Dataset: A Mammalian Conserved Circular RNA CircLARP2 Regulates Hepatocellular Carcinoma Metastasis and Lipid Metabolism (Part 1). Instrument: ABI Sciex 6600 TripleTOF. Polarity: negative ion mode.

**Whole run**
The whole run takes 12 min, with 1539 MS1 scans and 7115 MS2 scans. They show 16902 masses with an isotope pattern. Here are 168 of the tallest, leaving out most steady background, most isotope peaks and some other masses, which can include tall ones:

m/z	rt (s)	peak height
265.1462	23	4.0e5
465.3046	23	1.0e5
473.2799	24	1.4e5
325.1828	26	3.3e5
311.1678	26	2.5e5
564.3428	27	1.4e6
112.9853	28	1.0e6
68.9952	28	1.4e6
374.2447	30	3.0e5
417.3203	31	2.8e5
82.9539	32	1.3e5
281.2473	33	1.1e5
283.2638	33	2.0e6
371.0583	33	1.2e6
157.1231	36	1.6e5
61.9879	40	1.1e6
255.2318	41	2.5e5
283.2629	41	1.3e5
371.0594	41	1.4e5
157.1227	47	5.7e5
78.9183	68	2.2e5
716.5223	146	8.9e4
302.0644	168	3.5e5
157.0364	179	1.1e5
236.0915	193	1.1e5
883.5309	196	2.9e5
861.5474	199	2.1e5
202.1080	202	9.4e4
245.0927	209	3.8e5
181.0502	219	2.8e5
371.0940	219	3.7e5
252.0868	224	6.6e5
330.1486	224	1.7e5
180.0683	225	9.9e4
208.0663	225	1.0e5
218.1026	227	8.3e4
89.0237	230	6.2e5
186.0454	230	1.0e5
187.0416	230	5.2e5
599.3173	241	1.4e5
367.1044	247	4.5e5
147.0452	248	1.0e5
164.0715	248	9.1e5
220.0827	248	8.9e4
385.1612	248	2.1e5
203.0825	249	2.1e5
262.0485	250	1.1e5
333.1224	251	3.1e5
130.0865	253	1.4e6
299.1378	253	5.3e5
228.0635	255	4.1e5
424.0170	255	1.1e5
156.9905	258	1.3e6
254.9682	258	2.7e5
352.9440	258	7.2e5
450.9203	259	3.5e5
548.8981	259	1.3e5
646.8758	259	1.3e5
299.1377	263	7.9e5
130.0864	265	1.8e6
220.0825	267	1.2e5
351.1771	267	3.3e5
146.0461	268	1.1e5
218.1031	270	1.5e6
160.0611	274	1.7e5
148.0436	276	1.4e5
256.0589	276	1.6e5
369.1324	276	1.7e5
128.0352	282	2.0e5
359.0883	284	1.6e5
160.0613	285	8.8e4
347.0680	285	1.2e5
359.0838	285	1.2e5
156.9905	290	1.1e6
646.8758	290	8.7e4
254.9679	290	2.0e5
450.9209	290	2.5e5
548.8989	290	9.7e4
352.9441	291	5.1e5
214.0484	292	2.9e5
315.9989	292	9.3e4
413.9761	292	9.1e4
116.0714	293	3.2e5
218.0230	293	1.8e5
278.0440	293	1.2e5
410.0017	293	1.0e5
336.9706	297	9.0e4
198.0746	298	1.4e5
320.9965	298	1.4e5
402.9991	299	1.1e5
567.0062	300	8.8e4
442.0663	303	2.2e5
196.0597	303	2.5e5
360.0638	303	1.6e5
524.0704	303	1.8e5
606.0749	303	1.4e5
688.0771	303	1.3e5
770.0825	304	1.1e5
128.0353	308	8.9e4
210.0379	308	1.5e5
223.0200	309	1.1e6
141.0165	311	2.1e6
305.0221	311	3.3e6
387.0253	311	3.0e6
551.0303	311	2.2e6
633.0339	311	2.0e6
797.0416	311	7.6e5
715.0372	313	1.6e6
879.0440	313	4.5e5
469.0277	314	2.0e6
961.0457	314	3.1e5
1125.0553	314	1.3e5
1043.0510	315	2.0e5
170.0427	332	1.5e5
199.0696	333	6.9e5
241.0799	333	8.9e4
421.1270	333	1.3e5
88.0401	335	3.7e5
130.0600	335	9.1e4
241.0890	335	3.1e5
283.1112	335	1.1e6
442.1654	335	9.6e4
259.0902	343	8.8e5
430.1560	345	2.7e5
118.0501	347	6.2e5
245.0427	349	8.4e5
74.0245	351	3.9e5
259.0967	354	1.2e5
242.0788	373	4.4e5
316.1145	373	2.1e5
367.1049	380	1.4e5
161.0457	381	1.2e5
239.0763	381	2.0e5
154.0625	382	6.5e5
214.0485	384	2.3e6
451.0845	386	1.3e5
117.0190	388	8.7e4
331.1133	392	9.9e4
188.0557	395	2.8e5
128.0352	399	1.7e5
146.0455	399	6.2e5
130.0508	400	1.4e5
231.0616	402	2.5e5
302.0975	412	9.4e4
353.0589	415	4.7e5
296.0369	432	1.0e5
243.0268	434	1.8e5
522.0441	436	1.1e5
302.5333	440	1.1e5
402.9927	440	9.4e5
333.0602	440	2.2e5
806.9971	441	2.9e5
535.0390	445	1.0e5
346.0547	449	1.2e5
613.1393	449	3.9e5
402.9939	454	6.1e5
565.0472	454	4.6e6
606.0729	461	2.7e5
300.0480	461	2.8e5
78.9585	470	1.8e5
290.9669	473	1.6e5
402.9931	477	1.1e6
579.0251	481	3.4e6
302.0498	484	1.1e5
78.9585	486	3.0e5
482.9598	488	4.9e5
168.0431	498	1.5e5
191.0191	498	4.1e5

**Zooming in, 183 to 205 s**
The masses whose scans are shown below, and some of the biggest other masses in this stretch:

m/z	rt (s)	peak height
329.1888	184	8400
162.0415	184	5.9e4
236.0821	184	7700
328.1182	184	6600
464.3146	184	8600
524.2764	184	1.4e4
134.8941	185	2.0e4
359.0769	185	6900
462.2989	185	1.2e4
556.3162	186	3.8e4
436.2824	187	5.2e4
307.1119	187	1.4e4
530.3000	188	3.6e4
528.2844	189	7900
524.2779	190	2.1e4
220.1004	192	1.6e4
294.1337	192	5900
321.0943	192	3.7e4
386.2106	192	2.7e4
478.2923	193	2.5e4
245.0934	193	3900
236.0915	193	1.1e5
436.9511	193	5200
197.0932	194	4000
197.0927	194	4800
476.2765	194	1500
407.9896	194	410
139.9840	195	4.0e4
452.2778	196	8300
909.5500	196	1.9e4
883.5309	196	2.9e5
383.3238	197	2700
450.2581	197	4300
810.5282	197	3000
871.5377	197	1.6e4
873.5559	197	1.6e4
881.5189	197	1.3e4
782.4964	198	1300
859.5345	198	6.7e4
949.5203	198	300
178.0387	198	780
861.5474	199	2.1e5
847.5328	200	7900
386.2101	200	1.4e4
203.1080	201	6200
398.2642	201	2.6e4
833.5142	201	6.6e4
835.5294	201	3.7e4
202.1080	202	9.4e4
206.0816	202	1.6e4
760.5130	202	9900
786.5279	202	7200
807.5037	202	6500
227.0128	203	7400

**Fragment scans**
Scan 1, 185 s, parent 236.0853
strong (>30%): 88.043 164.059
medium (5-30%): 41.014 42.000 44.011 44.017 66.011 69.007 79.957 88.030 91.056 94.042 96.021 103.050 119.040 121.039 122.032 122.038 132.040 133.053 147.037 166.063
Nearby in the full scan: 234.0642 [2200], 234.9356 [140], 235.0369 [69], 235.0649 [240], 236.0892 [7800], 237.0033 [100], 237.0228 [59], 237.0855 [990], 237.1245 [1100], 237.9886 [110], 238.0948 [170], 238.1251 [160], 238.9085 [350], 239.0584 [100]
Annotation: Fragments with one fitting formula: 91.056 C7H7-.

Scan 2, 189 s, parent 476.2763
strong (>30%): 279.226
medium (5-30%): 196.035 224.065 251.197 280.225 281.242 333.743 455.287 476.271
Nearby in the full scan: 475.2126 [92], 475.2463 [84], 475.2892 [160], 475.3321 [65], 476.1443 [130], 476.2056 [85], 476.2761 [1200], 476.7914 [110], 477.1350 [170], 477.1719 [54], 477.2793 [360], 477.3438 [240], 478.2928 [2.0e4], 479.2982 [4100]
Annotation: Likely the lipid LPE 18:2 (C23H44NO7P, [M-H]-). Estimated probability 0.74.

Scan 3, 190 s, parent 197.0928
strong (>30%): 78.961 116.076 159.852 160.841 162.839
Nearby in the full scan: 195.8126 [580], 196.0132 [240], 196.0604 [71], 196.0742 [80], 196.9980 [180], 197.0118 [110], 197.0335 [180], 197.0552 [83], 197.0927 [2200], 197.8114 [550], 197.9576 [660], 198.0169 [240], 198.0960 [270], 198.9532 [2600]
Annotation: Ion formula probably C9H13N2O3-. Much of the strong signal is not assigned to this ion.

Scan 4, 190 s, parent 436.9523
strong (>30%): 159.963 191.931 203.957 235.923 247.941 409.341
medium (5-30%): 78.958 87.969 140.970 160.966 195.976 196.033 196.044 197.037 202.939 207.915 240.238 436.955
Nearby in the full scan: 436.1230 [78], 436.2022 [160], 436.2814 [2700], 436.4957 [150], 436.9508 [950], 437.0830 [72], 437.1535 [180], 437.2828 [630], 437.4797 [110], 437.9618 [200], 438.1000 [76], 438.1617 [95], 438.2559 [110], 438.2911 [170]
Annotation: Reads as inorganic or metal-containing ion. Estimated probability 0.65. The spectrum may be mixed.

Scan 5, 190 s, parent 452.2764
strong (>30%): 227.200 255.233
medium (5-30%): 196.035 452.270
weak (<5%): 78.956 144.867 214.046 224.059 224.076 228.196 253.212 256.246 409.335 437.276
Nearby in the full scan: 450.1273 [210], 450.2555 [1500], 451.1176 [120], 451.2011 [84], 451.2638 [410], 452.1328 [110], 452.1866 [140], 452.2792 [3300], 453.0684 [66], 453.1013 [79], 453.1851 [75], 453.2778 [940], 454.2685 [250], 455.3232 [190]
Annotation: Likely the lipid LPE 16:0 (C21H44NO7P, [M-H]-). A better scan would help confirm this. Estimated probability 0.72.

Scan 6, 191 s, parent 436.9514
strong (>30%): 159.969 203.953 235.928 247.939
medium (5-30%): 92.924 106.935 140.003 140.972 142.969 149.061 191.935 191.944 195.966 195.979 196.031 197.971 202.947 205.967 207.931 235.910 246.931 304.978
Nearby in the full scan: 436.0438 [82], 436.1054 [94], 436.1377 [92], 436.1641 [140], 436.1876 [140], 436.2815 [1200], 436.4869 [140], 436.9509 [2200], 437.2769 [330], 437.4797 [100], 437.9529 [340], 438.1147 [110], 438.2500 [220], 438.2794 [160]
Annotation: Reads as inorganic or metal-containing ion. Estimated probability 0.65.

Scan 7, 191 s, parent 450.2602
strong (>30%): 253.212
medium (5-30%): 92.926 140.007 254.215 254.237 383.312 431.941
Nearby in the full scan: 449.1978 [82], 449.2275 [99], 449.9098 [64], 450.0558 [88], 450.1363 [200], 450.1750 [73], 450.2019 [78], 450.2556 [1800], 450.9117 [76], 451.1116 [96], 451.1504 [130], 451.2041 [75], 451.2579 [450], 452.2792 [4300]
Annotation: Ion formula probably C21H41NO7P-. A better scan would help confirm this.

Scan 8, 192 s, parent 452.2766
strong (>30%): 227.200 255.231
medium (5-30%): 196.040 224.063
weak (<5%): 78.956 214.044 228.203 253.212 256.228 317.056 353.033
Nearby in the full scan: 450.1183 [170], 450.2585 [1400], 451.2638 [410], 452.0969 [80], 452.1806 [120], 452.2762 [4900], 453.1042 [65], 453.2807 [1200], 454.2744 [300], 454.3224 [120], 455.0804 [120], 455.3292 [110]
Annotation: The ion is C21H43NO7P-. A better scan would help confirm this.

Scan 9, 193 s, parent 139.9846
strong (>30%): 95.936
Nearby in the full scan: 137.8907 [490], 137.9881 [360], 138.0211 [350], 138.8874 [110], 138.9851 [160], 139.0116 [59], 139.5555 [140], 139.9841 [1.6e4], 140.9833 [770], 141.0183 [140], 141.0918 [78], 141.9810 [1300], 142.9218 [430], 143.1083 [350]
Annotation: Ion formula probably C2H6NO2S2-. Estimated probability 0.54.
Chance of each structure for C2H7NO2S2 [M-H]-: Thiotaurine, NCCS(=O)(O)=S 20% | [hydroxysulfonothioyl(methyl)amino]methane, CN(C)S(=O)(O)=S 15% | 1-hydroxysulfonothioylethanamine, CC(N)S(=O)(O)=S 3% | something else 62%

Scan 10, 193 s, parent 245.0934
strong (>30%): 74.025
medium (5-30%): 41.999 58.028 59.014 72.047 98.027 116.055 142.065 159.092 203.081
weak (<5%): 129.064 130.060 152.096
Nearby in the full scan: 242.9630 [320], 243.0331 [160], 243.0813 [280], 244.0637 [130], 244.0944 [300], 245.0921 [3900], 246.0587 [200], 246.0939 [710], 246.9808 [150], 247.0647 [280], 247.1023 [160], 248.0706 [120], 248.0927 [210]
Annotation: Marker ions: 74.025 glycinate. [M-H]- of N-Acetyltryptophan (C13H14N2O3); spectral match. CC(O)=NC(Cc1c[nH]c2ccccc12)C(=O)O

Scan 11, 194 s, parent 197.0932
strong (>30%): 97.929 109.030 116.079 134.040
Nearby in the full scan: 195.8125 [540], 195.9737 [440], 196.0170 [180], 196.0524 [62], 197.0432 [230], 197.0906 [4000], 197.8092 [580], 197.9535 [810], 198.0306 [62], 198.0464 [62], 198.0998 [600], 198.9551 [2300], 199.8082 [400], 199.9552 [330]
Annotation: Ion formula probably C9H13N2O3-. Much of the strong signal is not assigned to this ion.

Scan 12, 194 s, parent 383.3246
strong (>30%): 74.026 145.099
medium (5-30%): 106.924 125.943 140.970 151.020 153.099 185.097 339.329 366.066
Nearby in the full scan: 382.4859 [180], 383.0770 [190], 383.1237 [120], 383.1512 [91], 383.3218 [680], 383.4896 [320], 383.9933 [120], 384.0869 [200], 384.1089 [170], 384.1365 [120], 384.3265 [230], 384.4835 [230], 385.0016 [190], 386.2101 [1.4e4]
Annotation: Fragments with one fitting formula: 74.026 C2H4NO2-. Possible markers: 74.026 (glycinate). Formula candidates: C22H43N2O3-, score 0.39. The spectrum may be mixed.

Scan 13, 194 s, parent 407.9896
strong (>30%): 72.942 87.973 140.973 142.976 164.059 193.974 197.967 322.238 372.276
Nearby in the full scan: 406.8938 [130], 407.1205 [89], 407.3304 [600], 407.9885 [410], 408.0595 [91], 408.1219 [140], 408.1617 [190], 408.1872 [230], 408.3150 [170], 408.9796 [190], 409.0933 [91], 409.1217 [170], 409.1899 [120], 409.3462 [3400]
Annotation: Reads as inorganic or metal-containing ion. Estimated probability 0.65. The spectrum may be mixed.

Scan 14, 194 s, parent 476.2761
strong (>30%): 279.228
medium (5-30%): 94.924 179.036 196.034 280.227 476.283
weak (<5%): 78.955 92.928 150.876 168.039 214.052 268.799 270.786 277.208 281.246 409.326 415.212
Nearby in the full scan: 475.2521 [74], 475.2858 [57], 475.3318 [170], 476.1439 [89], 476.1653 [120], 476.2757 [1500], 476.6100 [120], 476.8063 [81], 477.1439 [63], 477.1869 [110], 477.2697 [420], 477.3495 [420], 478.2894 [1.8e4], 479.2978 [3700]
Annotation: The ion is C23H43NO7P-.

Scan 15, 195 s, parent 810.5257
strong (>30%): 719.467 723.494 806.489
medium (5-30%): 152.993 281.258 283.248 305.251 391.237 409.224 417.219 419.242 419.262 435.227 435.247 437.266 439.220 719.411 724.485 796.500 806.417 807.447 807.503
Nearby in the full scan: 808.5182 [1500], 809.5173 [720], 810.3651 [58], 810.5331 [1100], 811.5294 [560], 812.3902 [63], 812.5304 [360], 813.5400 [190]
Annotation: Peaks explained: 723.494 C41H72O8P-, 719.467 C41H68O8P-. Lipid PS 38:4 (C44H78NO10P, [M-H]-); chains and positions are not fixed. Estimated probability 0.93.

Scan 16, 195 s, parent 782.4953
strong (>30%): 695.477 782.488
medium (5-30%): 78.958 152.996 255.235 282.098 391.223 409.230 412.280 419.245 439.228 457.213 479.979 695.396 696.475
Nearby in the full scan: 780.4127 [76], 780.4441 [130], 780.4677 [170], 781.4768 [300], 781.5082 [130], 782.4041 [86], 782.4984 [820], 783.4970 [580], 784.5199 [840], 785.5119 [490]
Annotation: C42H73NO10P- fits the precursor's mass; [M-H]- of C42H74NO10P. Structure not assigned.

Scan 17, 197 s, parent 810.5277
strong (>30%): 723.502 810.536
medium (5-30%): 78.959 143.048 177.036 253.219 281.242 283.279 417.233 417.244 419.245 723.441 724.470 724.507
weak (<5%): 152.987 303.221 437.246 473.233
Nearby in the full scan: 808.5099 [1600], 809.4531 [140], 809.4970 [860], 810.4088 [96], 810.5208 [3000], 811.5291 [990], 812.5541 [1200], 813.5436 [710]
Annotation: Ion formula probably C44H77NO10P-.

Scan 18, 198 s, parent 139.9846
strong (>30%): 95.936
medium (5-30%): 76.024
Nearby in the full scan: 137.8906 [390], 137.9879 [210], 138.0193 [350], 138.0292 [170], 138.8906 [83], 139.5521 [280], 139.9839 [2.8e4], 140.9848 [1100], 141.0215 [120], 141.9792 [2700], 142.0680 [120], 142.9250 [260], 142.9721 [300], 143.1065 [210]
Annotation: [M-H]- of C2H7NO2S2; best candidate, uncertain: [hydroxysulfonothioyl(methyl)amino]methane, CN(C)S(=O)(O)=S. Estimated probability 0.51.
Chance of each structure for C2H7NO2S2 [M-H]-: [hydroxysulfonothioyl(methyl)amino]methane, CN(C)S(=O)(O)=S 51% | Thiotaurine, NCCS(=O)(O)=S 12% | (hydroxysulfonothioylamino)ethane, CCNS(=O)(O)=S 4% | something else 33%

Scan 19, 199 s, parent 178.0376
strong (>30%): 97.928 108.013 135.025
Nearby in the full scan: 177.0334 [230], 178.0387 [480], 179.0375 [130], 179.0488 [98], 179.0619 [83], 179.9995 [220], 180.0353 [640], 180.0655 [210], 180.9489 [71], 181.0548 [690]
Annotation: Ion formula probably C6H4N5O2-. Much of the strong signal is not assigned to this ion.

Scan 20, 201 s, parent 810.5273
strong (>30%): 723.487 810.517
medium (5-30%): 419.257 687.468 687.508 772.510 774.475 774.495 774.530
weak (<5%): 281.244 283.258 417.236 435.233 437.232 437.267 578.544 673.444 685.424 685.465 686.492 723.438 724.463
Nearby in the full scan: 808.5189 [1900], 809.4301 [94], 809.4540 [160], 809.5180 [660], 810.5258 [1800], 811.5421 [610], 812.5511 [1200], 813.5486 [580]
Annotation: Assigned ions: 772.510 C41H75NO10P-, 686.492 C41H69NO5P-. Ion formula probably C44H77NO10P-.

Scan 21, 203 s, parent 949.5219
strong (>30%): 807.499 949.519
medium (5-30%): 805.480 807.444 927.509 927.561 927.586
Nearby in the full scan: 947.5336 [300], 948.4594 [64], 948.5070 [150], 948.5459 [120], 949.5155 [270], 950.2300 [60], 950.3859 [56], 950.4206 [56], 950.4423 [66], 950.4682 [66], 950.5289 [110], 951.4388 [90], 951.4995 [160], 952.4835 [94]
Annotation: Likely the lipid PI 34:1 (C43H81O13P, [M+CF3COO]-). This ion alone may not settle the call. Estimated probability 0.75.

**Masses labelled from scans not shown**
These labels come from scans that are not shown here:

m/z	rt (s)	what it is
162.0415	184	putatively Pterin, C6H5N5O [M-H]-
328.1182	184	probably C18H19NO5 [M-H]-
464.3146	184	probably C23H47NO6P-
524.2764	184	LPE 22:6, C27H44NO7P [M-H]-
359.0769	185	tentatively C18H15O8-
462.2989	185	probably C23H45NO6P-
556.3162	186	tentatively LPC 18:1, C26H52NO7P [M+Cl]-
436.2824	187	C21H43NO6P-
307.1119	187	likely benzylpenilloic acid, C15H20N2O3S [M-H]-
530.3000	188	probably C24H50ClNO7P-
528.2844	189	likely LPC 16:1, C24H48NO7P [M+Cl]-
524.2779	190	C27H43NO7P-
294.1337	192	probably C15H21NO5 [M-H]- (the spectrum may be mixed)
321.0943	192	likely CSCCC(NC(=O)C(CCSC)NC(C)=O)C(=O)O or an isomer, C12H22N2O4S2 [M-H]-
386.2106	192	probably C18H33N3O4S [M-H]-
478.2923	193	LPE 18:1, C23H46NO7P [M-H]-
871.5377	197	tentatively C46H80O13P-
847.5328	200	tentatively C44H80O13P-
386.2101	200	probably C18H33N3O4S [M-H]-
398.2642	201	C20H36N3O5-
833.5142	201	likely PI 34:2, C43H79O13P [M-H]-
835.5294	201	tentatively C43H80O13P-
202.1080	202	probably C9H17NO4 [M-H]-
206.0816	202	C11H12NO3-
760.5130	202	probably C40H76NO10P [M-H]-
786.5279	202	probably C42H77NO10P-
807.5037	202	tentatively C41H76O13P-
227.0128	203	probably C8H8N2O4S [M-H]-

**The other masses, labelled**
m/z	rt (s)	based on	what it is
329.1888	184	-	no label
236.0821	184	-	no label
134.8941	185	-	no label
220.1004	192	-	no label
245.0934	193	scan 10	putatively N-Acetyltryptophan, C13H14N2O3 [M-H]-
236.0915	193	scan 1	no label
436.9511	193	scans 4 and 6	probably an inorganic or metal-containing ion
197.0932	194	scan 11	tentatively C9H13N2O3- (the spectrum may be mixed)
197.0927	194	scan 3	tentatively C9H13N2O3- (the spectrum may be mixed)
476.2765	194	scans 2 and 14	likely LPE 18:2, C23H44NO7P [M-H]-
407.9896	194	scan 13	probably an inorganic or metal-containing ion
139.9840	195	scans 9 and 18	tentatively [hydroxysulfonothioyl(methyl)amino]methane, C2H7NO2S2 [M-H]-
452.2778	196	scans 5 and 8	likely LPE 16:0, C21H44NO7P [M-H]-
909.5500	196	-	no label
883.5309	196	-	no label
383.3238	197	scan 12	no label
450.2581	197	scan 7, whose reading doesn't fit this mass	no label
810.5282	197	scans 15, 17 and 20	PS 38:4, C44H78NO10P [M-H]-
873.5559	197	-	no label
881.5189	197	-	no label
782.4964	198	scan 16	probably C42H74NO10P [M-H]-
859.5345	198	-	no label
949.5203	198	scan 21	likely PI 34:1, C43H81O13P [M+CF3COO]-
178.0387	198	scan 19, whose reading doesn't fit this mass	no label
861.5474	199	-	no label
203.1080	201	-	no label